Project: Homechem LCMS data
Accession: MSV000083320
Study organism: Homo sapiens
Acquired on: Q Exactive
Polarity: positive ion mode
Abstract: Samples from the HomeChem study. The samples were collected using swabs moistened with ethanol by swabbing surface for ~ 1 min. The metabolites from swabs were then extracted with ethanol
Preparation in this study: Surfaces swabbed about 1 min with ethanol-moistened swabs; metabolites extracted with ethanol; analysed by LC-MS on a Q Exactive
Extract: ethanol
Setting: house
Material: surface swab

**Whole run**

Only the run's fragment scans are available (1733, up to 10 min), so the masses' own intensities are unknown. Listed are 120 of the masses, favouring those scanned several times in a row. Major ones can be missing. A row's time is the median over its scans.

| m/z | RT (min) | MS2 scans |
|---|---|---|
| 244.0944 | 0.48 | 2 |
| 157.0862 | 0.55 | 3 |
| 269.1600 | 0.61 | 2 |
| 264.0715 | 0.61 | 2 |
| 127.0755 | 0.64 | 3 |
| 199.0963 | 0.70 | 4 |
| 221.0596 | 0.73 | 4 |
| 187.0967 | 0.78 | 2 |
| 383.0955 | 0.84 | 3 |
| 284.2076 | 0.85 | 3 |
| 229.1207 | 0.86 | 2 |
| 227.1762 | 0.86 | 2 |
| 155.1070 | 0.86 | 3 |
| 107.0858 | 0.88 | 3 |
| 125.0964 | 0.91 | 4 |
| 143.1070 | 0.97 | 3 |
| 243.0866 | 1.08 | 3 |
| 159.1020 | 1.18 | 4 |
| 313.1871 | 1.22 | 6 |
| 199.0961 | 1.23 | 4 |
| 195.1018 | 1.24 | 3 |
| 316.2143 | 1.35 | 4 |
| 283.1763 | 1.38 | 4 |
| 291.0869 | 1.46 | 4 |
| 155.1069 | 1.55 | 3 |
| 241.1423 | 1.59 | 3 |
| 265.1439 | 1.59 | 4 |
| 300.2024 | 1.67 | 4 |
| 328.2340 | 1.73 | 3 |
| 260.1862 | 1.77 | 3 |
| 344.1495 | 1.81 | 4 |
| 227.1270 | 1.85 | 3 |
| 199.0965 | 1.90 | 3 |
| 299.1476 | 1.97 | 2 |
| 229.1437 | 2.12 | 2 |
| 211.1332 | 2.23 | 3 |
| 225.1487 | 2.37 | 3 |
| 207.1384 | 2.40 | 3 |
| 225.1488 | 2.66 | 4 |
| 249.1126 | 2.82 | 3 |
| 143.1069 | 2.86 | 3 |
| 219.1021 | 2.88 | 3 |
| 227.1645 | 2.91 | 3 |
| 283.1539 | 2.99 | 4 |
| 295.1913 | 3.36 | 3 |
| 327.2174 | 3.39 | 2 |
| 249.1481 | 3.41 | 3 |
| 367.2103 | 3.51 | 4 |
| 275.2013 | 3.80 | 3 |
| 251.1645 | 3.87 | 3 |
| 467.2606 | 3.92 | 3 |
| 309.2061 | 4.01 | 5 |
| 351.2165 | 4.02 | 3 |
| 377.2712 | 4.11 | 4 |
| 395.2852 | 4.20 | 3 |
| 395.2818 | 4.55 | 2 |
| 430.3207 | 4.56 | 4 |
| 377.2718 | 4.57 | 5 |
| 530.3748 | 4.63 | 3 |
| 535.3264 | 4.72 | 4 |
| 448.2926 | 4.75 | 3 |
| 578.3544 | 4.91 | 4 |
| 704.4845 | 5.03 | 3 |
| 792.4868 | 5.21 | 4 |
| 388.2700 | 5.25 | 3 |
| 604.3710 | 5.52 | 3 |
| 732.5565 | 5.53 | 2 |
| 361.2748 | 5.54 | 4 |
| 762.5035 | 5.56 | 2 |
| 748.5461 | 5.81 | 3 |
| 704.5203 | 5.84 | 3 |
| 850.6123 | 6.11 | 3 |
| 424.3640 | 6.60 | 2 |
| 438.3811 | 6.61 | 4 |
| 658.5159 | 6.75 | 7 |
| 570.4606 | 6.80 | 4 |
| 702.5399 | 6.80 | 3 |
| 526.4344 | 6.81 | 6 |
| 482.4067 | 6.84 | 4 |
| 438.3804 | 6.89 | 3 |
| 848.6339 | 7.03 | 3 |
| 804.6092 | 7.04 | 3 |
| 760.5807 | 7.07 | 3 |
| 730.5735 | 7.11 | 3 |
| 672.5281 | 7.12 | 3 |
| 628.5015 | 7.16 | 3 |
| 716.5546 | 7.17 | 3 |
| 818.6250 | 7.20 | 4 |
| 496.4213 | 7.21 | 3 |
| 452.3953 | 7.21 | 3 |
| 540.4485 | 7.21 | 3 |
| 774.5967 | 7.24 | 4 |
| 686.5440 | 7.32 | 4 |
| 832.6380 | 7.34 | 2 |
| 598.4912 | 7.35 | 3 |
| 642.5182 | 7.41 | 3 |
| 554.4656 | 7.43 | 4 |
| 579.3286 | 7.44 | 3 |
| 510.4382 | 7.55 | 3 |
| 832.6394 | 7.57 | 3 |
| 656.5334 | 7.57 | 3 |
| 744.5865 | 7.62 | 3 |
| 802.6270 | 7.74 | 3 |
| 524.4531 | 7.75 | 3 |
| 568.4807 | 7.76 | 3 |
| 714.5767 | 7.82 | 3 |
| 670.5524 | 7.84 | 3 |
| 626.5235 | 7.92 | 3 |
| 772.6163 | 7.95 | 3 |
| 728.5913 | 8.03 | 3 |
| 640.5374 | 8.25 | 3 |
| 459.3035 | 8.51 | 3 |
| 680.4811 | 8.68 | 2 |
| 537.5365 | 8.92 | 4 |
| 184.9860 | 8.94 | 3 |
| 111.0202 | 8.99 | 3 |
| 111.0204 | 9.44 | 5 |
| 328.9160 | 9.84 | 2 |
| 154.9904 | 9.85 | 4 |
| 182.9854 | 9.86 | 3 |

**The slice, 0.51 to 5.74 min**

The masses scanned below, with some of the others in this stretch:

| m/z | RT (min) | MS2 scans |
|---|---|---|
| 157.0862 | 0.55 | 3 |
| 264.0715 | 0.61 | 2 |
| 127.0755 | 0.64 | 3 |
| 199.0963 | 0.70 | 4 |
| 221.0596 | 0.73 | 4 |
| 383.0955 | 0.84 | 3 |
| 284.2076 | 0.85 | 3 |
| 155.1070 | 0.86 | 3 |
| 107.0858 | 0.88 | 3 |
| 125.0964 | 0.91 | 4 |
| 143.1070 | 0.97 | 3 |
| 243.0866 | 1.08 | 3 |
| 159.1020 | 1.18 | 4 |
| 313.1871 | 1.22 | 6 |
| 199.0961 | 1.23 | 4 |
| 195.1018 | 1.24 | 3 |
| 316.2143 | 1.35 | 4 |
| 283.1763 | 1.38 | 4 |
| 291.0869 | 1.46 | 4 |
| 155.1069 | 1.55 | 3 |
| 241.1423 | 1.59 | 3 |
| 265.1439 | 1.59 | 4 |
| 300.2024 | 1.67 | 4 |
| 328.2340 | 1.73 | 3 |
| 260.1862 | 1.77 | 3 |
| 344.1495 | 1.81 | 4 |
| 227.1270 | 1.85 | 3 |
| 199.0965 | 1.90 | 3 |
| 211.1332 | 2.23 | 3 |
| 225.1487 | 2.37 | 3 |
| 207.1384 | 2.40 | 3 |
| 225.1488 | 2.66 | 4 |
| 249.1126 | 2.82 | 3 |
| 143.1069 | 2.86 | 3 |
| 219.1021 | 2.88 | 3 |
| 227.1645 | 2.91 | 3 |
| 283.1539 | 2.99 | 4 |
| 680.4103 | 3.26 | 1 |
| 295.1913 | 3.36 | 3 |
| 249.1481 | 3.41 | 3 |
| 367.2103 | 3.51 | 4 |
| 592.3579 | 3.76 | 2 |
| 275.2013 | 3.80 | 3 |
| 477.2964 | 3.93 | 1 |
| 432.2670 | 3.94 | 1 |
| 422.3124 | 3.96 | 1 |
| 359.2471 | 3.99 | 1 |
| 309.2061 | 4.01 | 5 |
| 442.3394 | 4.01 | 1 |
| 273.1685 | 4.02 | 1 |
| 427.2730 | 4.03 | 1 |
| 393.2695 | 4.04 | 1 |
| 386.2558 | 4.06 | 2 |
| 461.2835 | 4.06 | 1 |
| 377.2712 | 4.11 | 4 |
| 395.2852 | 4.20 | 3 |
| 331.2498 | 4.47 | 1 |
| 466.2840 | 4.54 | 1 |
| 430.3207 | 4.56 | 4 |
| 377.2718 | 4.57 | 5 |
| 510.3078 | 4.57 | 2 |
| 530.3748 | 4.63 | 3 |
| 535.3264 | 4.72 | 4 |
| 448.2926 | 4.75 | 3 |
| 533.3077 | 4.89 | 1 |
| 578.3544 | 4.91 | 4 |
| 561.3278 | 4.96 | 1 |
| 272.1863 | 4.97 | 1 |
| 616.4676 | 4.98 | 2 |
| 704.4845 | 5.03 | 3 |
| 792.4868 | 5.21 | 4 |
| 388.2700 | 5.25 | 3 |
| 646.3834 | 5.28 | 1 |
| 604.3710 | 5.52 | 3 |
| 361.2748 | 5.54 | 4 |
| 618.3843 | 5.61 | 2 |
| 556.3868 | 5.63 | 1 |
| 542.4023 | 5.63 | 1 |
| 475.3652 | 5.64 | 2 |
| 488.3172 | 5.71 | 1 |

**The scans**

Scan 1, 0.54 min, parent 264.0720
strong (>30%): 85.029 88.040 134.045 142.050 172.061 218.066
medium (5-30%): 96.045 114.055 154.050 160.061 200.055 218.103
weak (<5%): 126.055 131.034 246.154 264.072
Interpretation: Tentatively 2-[bis(carboxymethyl)amino]pentanedioic acid, O=C(O)CCC(C(=O)O)N(CC(=O)O)CC(=O)O (C9H13NO8, [M+H]+). Likely class: Carboxylic acids and derivatives.
Possible structures for C9H13NO8 [M+H]+ (probability): 0.52 2-[bis(carboxymethyl)amino]pentanedioic acid, O=C(O)CCC(C(=O)O)N(CC(=O)O)CC(=O)O; 0.05 2-[bis(formyloxymethyl)amino]pentanedioic acid, O=COCN(COC=O)C(CCC(=O)O)C(=O)O; 0.43 something else
Peaks: 264.072 C9H14NO8+ precursor; 218.066 C8H12NO6+; 200.055 C8H10NO5+; 172.061 C7H10NO4+; 160.061 C6H10NO4+; 154.050 C7H8NO3+; 142.050 C6H8NO3+; 134.045 C4H8NO4+; 114.055 C5H8NO2+; 96.045 C5H6NO+; 88.040 C3H6NO2+; 85.029 C4H5O2+

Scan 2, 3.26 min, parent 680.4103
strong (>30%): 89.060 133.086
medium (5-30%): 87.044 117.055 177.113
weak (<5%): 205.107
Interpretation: Ion C29H62NO16+, likely [M+NH4]+ of C29H58O16; structure open. Likely class: Carboxylic acids and derivatives.
Possible structures for C29H58O16 [M+NH4]+ (probability): 0.21 O=C(O)CCOCCOCCOCCOCCOCCOCCOCCOCCOCCOCCOCCOCCOCCO; 0.11 COC(=O)COCCOCCOCCOCCOCCOCCOCCOCCOCCOCCOCCOCCOCCO; 0.04 O=COCCOCCOCCOCCOCCOCCOCCOCCOCCOCCOCCOCCOCCOCCO (in silico); 0.64 something else
Peaks: 205.107 C9H17O5+; 177.113 C8H17O4+; 133.086 C6H13O3+; 117.055 C5H9O3+; 89.060 C4H9O2+; 87.044 C4H7O2+

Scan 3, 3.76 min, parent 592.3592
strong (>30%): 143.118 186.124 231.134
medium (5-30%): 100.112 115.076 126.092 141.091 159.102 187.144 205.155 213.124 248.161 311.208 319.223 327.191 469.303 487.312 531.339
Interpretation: Best ion formula, uncertain: C26H50N5O10+.
Peaks: 531.339 C25H47N4O8+; 487.312 C23H43N4O7+; 327.191 C16H27N2O5+; 319.223 C15H31N2O5+; 248.161 C10H22N3O4+; 231.134 C10H19N2O4+; 213.124 C10H17N2O3+; 205.155 C9H21N2O3+; 187.144 C9H19N2O2+; 186.124 C8H16N3O2+; 159.102 C8H15O3+; 143.118 C7H15N2O+; 141.091 C8H13O2+; 126.092 C7H12NO+; 115.076 C6H11O2+; 100.112 C6H14N+

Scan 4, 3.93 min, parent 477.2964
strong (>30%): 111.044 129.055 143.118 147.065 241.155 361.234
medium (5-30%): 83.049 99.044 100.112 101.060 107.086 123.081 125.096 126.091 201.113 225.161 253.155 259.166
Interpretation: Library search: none. Ranked ion formulas (unconfirmed): C26H41N2O6+ 0.65. Under C26H41N2O6+: peaks explained: 361.234 C17H33N2O6+, 259.166 C12H23N2O4+, 253.155 C13H21N2O3+, 241.155 C12H21N2O3+, 225.161 C12H21N2O2+, 201.113 C10H17O4+, 147.065 C6H11O4+, 143.118 C7H15N2O+, 129.055 C6H9O3+, 126.091 C7H12NO+, 125.096 C8H13O+, 123.081 C8H11O+, 111.044 C6H7O2+, 107.086 C8H11+, 101.060 C5H9O2+, 100.112 C6H14N+, 99.044 C5H7O2+, 83.049 C5H7O+.

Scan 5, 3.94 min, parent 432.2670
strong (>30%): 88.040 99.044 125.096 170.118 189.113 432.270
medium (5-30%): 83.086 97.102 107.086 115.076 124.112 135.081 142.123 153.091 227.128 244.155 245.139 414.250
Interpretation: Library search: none. No formula scored well. Fragments with one fitting formula: 170.118 C9H16NO2+, 142.123 C8H16NO+, 135.081 C9H11O+, 125.096 C8H13O+, 124.112 C8H14N+, 115.076 C6H11O2+, 107.086 C8H11+, 99.044 C5H7O2+, 97.102 C7H13+, 88.040 C3H6NO2+, 83.086 C6H11+.

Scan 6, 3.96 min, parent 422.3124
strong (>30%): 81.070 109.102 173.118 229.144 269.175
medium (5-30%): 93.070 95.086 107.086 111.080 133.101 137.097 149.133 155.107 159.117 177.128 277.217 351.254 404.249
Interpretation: Probably MG 18:1;O3, C21H40O7, as [M+NH4]+.
Peaks: 351.254 C21H35O4+; 277.217 C18H29O2+; 229.144 C12H21O4+; 177.128 C12H17O+; 173.118 C9H17O3+; 159.117 C12H15+; 155.107 C9H15O2+; 149.133 C11H17+; 137.097 C9H13O+; 133.101 C10H13+; 111.080 C7H11O+; 109.102 C8H13+; 107.086 C8H11+; 95.086 C7H11+; 93.070 C7H9+; 81.070 C6H9+

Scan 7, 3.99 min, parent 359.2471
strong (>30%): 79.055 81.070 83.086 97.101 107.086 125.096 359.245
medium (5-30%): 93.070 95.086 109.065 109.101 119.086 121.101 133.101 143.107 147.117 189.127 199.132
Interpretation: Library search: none. No formula scored well. Fragments with one fitting formula: 147.117 C11H15+, 143.107 C8H15O2+, 133.101 C10H13+, 125.096 C8H13O+, 121.101 C9H13+, 119.086 C9H11+, 109.101 C8H13+, 109.065 C7H9O+, 107.086 C8H11+, 97.101 C7H13+, 95.086 C7H11+, 93.070 C7H9+, 83.086 C6H11+, 81.070 C6H9+, 79.055 C6H7+.

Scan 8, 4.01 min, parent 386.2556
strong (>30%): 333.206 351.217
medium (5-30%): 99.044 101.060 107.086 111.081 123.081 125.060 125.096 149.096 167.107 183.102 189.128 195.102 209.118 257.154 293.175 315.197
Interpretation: Best ion formula, uncertain: C20H36NO6+.
Peaks: 351.217 C20H31O5+; 333.206 C20H29O4+; 315.197 C20H27O3+; 293.175 C17H25O4+; 257.154 C17H21O2+; 209.118 C12H17O3+; 195.102 C11H15O3+; 189.128 C13H17O+; 183.102 C10H15O3+; 167.107 C10H15O2+; 149.096 C10H13O+; 125.096 C8H13O+; 125.060 C7H9O2+; 123.081 C8H11O+; 111.081 C7H11O+; 107.086 C8H11+; 101.060 C5H9O2+; 99.044 C5H7O2+

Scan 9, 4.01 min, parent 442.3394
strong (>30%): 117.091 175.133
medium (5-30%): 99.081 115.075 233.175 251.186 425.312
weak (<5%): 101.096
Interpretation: [M+NH4]+ of C21H44O8, probably PPG (7), CC(O)COC(C)COC(C)COC(C)COC(C)COC(C)COC(C)CO. Likely class: Organooxygen compounds.
Possible structures for C21H44O8 [M+NH4]+ (probability): 0.76 PPG (7), CC(O)COC(C)COC(C)COC(C)COC(C)COC(C)COC(C)CO; 0.04 CC(O)COCC(C)OCC(C)OCC(C)OCC(C)OCC(C)OCC(C)O; 0.20 something else
Peaks: 425.312 C21H45O8+; 251.186 C12H27O5+; 233.175 C12H25O4+; 175.133 C9H19O3+; 117.091 C6H13O2+; 115.075 C6H11O2+; 99.081 C6H11O+

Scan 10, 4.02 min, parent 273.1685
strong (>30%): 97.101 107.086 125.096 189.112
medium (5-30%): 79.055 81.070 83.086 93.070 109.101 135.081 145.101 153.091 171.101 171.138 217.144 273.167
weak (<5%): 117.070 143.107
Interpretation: Ion C14H25O5+, likely [M+H]+ of C14H24O5; structure open.
Peaks: 273.167 C14H25O5+ precursor; 217.144 C11H21O4+; 189.112 C9H17O4+; 171.138 C10H19O2+; 171.101 C9H15O3+; 153.091 C9H13O2+; 145.101 C11H13+; 143.107 C8H15O2+; 135.081 C9H11O+; 125.096 C8H13O+; 117.070 C9H9+; 109.101 C8H13+; 107.086 C8H11+; 97.101 C7H13+; 93.070 C7H9+; 83.086 C6H11+; 81.070 C6H9+; 79.055 C6H7+

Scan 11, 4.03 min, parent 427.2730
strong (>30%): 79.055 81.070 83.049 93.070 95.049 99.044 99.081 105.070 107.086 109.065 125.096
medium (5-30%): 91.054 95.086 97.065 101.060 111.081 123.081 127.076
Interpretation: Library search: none. No formula scored well. Fragments with one fitting formula: 127.076 C7H11O2+, 125.096 C8H13O+, 123.081 C8H11O+, 111.081 C7H11O+, 109.065 C7H9O+, 107.086 C8H11+, 105.070 C8H9+, 101.060 C5H9O2+, 99.081 C6H11O+, 99.044 C5H7O2+, 97.065 C6H9O+, 95.086 C7H11+, 95.049 C6H7O+, 93.070 C7H9+, 91.054 C7H7+, 83.049 C5H7O+, 81.070 C6H9+, 79.055 C6H7+. Often a marker: 91.054 (benzyl or tropylium); isomers are possible.

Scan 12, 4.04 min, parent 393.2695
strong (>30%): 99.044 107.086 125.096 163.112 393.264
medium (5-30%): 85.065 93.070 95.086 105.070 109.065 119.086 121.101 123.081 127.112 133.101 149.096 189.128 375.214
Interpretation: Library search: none. Ranked ion formulas (unconfirmed): C17H37N4O6+ 0.41. Fragments with one fitting formula: 163.112 C11H15O+, 149.096 C10H13O+, 133.101 C10H13+, 127.112 C8H15O+, 125.096 C8H13O+, 123.081 C8H11O+, 121.101 C9H13+, 119.086 C9H11+, 109.065 C7H9O+, 107.086 C8H11+, 105.070 C8H9+, 99.044 C5H7O2+, 95.086 C7H11+, 93.070 C7H9+, 85.065 C5H9O+.

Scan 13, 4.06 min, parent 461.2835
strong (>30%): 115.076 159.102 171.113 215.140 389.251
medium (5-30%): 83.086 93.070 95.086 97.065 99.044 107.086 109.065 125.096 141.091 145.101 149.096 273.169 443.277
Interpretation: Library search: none. Ranked ion formulas (unconfirmed): C26H41N2O3S+ 0.41. Fragments with one fitting formula: 171.113 C8H15N2O2+, 159.102 C8H15O3+, 145.101 C11H13+, 125.096 C8H13O+, 115.076 C6H11O2+, 109.065 C7H9O+, 107.086 C8H11+, 99.044 C5H7O2+, 97.065 C6H9O+, 95.086 C7H11+, 93.070 C7H9+, 83.086 C6H11+.

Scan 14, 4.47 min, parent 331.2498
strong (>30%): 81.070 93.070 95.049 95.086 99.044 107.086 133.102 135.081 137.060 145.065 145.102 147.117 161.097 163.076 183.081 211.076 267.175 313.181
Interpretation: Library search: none. No formula scored well. Fragments with one fitting formula: 107.086 C8H11+, 99.044 C5H7O2+, 95.086 C7H11+, 95.049 C6H7O+, 93.070 C7H9+, 81.070 C6H9+.

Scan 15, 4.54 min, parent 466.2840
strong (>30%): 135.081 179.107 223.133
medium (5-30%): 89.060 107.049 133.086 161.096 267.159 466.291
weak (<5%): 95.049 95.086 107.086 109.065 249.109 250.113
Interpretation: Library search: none. No formula scored well. Fragments with one fitting formula: 135.081 C9H11O+, 107.049 C7H7O+, 89.060 C4H9O2+.

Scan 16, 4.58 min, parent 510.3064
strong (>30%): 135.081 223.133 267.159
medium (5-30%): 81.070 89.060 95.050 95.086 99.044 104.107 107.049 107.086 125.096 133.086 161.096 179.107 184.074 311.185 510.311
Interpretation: Tentatively CC(C)(c1ccc(OCCOCCOCCO)cc1)c1ccc(OCCOCCOCCO)cc1 or a related isomer (C27H40O8, [M+NH4]+).
Possible structures for C27H40O8 [M+NH4]+ (probability): 0.35 CC(C)(c1ccc(OCCOCCOCCO)cc1)c1ccc(OCCOCCOCCO)cc1; 0.65 something else
Peaks: 510.311 C27H44NO8+ precursor; 311.185 C17H27O5+; 267.159 C15H23O4+; 223.133 C13H19O3+; 179.107 C11H15O2+; 161.096 C11H13O+; 135.081 C9H11O+; 125.096 C8H13O+; 107.086 C8H11+; 107.049 C7H7O+; 99.044 C5H7O2+; 95.086 C7H11+; 95.050 C6H7O+; 81.070 C6H9+

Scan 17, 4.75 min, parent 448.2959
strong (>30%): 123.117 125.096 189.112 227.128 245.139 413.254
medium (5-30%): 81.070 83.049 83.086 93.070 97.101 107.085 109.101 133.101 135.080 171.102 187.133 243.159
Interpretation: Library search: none. No formula scored well. Fragments with one fitting formula: 171.102 C9H15O3+, 133.101 C10H13+, 125.096 C8H13O+, 123.117 C9H15+, 109.101 C8H13+, 107.085 C8H11+, 97.101 C7H13+, 93.070 C7H9+, 83.086 C6H11+, 83.049 C5H7O+, 81.070 C6H9+.

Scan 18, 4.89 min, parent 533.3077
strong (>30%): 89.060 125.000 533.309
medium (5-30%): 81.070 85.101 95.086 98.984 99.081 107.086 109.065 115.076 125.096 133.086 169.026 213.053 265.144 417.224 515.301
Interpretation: Best ion formula, uncertain: C28H46NaO8+. A better scan would help confirm this.
Peaks: 533.309 C28H46NaO8+ precursor; 515.301 C28H44NaO7+; 417.224 C22H34NaO6+; 265.144 C15H21O4+; 213.053 C11H10NaO3+; 169.026 C9H6NaO2+; 125.096 C8H13O+; 115.076 C6H11O2+; 109.065 C7H9O+; 107.086 C8H11+; 99.081 C6H11O+; 95.086 C7H11+; 85.101 C6H13+; 81.070 C6H9+

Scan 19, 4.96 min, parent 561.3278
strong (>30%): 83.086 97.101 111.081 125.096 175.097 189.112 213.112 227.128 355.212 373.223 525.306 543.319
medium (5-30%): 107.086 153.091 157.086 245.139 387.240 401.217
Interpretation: Best ion formula, uncertain: C28H49O11+.
Peaks: 543.319 C28H47O10+; 525.306 C28H45O9+; 401.217 C20H33O8+; 387.240 C20H35O7+; 373.223 C19H33O7+; 355.212 C19H31O6+; 245.139 C12H21O5+; 227.128 C12H19O4+; 213.112 C11H17O4+; 189.112 C9H17O4+; 175.097 C8H15O4+; 157.086 C8H13O3+; 153.091 C9H13O2+; 125.096 C8H13O+; 111.081 C7H11O+; 107.086 C8H11+; 97.101 C7H13+; 83.086 C6H11+

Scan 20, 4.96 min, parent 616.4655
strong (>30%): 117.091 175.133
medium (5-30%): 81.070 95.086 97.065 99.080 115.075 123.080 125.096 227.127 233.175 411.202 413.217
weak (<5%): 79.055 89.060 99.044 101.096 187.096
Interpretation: Tentatively PPG (10), CC(O)COC(C)COC(C)COC(C)COC(C)COC(C)COC(C)COC(C)COC(C)COC(C)CO (C30H62O11, [M+NH4]+).
Possible structures for C30H62O11 [M+NH4]+ (probability): 0.69 PPG (10), CC(O)COC(C)COC(C)COC(C)COC(C)COC(C)COC(C)COC(C)COC(C)COC(C)CO; 0.07 CC(O)COC(C)COC(C)COC(C)COC(C)COCC(C)OCC(C)OCC(C)OCC(C)OCC(C)O; 0.24 something else
Peaks: 233.175 C12H25O4+; 227.127 C12H19O4+; 187.096 C9H15O4+; 175.133 C9H19O3+; 125.096 C8H13O+; 123.080 C8H11O+; 117.091 C6H13O2+; 115.075 C6H11O2+; 101.096 C6H13O+; 99.080 C6H11O+; 99.044 C5H7O2+; 97.065 C6H9O+; 95.086 C7H11+; 89.060 C4H9O2+; 81.070 C6H9+; 79.055 C6H7+

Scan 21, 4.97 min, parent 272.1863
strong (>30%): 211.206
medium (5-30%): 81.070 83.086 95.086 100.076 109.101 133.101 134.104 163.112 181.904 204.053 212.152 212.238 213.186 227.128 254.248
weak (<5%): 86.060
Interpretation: Composition C14H26NO4+; not identified further. A better scan would help confirm this. Some main peaks are unassigned, so the spectrum may be mixed.

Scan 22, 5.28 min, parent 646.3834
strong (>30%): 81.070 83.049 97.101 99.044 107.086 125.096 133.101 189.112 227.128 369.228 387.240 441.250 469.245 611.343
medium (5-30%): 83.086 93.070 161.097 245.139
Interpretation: Best ion formula, uncertain: C32H56NO12+. Another ion of the same compound would help confirm this.
Peaks: 611.343 C32H51O11+; 469.245 C24H37O9+; 441.250 C23H37O8+; 387.240 C20H35O7+; 369.228 C20H33O6+; 245.139 C12H21O5+; 227.128 C12H19O4+; 189.112 C9H17O4+; 161.097 C11H13O+; 133.101 C10H13+; 125.096 C8H13O+; 107.086 C8H11+; 99.044 C5H7O2+; 97.101 C7H13+; 93.070 C7H9+; 83.086 C6H11+; 83.049 C5H7O+; 81.070 C6H9+

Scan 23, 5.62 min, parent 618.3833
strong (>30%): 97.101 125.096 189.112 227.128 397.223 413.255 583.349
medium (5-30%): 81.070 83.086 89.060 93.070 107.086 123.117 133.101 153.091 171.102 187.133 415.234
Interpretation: Best ion formula, uncertain: C31H56NO11+.
Peaks: 583.349 C31H51O10+; 415.234 C21H35O8+; 413.255 C22H37O7+; 397.223 C21H33O7+; 227.128 C12H19O4+; 189.112 C9H17O4+; 187.133 C10H19O3+; 171.102 C9H15O3+; 153.091 C9H13O2+; 133.101 C10H13+; 125.096 C8H13O+; 123.117 C9H15+; 107.086 C8H11+; 97.101 C7H13+; 93.070 C7H9+; 89.060 C4H9O2+; 83.086 C6H11+; 81.070 C6H9+

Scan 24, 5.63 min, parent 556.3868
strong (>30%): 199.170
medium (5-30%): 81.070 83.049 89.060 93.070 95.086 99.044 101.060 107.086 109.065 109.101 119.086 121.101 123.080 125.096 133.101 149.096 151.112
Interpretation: Best ion formula, uncertain: C30H54NO8+. Another ion of the same compound would help confirm this.
Peaks: 199.170 C12H23O2+; 151.112 C10H15O+; 149.096 C10H13O+; 133.101 C10H13+; 125.096 C8H13O+; 123.080 C8H11O+; 121.101 C9H13+; 119.086 C9H11+; 109.101 C8H13+; 109.065 C7H9O+; 107.086 C8H11+; 101.060 C5H9O2+; 99.044 C5H7O2+; 95.086 C7H11+; 93.070 C7H9+; 83.049 C5H7O+; 81.070 C6H9+

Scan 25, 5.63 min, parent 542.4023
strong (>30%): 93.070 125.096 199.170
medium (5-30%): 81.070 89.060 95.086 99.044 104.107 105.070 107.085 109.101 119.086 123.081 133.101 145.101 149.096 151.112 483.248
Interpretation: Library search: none. No formula scored well. Fragments with one fitting formula: 149.096 C10H13O+, 145.101 C11H13+, 133.101 C10H13+, 125.096 C8H13O+, 123.081 C8H11O+, 119.086 C9H11+, 109.101 C8H13+, 107.085 C8H11+, 105.070 C8H9+, 104.107 C5H14NO+, 99.044 C5H7O2+, 95.086 C7H11+, 93.070 C7H9+, 89.060 C4H9O2+, 81.070 C6H9+. Often a marker: 104.107 (choline), 89.060 (polyethylene glycol unit); isomers are possible.

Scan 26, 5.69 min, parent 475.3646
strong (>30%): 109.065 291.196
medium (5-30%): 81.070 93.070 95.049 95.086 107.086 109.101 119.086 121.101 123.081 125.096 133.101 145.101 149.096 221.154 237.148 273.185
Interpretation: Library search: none. Ranked ion formulas (unconfirmed): C27H47N4O3+ 0.28. Fragments with one fitting formula: 149.096 C10H13O+, 145.101 C11H13+, 133.101 C10H13+, 125.096 C8H13O+, 123.081 C8H11O+, 121.101 C9H13+, 119.086 C9H11+, 109.101 C8H13+, 109.065 C7H9O+, 107.086 C8H11+, 95.086 C7H11+, 95.049 C6H7O+, 93.070 C7H9+, 81.070 C6H9+.

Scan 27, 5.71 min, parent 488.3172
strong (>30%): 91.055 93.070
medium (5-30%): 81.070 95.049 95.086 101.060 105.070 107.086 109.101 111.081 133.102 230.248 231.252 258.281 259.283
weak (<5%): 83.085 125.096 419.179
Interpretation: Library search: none. Ranked ion formulas (unconfirmed): C32H42NO3+ 0.61. Top candidate: [M+H]+ of C32H41NO3. Under C32H42NO3+: peaks explained: 230.248 C14H32NO+, 133.102 C10H13+, 125.096 C8H13O+, 111.081 C7H11O+, 109.101 C8H13+, 107.086 C8H11+, 105.070 C8H9+, 101.060 C5H9O2+, 95.086 C7H11+, 95.049 C6H7O+, 93.070 C7H9+, 91.055 C7H7+, 83.085 C6H11+, 81.070 C6H9+.

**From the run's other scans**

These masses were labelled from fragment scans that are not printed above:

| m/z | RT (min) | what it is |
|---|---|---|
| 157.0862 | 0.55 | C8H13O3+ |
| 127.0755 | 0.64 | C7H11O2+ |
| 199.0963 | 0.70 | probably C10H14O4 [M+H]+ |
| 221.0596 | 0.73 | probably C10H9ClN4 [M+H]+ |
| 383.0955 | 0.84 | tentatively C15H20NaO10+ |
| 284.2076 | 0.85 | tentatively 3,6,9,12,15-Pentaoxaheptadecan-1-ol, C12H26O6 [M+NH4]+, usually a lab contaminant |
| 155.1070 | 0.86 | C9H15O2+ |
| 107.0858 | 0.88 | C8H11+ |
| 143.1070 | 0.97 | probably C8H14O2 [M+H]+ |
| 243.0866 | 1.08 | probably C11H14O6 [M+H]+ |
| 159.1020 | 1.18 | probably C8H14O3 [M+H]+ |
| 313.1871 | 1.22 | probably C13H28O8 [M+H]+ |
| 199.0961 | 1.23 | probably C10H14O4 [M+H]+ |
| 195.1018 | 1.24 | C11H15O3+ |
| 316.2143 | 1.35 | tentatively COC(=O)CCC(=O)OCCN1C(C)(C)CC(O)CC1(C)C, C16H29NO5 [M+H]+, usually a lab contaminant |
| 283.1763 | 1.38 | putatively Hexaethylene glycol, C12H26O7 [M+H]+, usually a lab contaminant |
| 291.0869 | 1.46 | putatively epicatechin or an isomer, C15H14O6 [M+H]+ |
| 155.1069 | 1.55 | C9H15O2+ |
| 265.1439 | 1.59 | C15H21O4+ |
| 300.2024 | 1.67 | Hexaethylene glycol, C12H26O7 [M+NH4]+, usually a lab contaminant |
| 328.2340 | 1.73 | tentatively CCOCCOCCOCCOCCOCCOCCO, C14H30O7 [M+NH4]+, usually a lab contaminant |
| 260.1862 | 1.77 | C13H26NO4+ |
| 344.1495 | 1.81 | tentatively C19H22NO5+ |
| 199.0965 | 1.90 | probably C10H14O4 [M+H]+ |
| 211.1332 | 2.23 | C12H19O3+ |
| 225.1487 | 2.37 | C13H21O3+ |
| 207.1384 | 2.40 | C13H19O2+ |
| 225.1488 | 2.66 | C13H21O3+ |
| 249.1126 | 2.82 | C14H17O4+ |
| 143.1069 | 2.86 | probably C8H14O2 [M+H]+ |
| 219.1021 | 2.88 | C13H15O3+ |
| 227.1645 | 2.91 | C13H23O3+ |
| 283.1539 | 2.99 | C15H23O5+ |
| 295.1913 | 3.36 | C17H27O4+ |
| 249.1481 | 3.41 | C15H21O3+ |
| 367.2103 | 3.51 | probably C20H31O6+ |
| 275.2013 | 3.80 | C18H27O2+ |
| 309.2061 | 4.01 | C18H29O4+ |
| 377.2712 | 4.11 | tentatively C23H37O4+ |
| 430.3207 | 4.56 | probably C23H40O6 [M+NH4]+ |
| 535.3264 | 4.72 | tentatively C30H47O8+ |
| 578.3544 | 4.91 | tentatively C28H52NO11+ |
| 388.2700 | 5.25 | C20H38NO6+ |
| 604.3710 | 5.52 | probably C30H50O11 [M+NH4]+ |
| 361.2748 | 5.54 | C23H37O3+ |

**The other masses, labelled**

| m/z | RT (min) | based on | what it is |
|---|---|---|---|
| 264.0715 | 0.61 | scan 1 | tentatively 2-[bis(carboxymethyl)amino]pentanedioic acid, C9H13NO8 [M+H]+ |
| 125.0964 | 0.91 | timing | probably [M+H-H2O]+ of the molecule that gives 143.1070 (C8H14O2) |
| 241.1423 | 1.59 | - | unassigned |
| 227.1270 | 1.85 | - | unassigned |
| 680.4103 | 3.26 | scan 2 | probably C29H58O16 [M+NH4]+ |
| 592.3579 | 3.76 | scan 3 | tentatively C26H50N5O10+ |
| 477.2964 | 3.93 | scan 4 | unassigned |
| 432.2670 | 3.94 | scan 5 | unassigned |
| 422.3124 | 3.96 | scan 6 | likely MG 18:1;O3, C21H40O7 [M+NH4]+ |
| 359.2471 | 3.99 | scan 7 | unassigned |
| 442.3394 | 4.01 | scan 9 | likely PPG (7), C21H44O8 [M+NH4]+, usually a lab contaminant |
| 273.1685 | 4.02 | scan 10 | probably C14H24O5 [M+H]+ |
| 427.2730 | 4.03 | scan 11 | unassigned |
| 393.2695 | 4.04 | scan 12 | unassigned |
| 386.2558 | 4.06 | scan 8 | tentatively C20H36NO6+ |
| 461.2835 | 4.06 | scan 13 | unassigned |
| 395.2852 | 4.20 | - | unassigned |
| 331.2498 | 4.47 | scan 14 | unassigned |
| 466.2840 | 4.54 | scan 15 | unassigned |
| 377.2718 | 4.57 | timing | probably [M+H-2H2O]+ of the molecule that gives 430.3207 (C23H40O6) |
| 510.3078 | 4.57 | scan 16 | tentatively CC(C)(c1ccc(OCCOCCOCCO)cc1)c1ccc(OCCOCCOCCO)cc1 or an isomer, C27H40O8 [M+NH4]+, usually a lab contaminant |
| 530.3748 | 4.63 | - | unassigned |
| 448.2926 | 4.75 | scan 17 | unassigned |
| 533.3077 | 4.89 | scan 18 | tentatively C28H46NaO8+ |
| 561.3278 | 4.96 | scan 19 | tentatively C28H49O11+ |
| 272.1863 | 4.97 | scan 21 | probably C14H26NO4+ (the spectrum may be mixed) |
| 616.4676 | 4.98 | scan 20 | tentatively PPG (10), C30H62O11 [M+NH4]+, usually a lab contaminant |
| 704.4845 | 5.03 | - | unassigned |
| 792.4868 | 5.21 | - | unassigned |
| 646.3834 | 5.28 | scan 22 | tentatively C32H56NO12+ |
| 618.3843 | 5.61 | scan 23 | tentatively C31H56NO11+ |
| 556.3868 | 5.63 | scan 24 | tentatively C30H54NO8+ |
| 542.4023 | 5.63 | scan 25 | unassigned |
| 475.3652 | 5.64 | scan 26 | unassigned |
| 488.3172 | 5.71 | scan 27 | unassigned |

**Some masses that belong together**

- At 0.97 min, 2 masses probably come from one molecule, C8H14O2: 143.1070 [M+H]+ and 125.0964 [M+H-H2O]+.
- At 4.56 min, 2 masses probably come from one molecule, C23H40O6: 430.3207 [M+NH4]+ and 377.2718 [M+H-2H2O]+.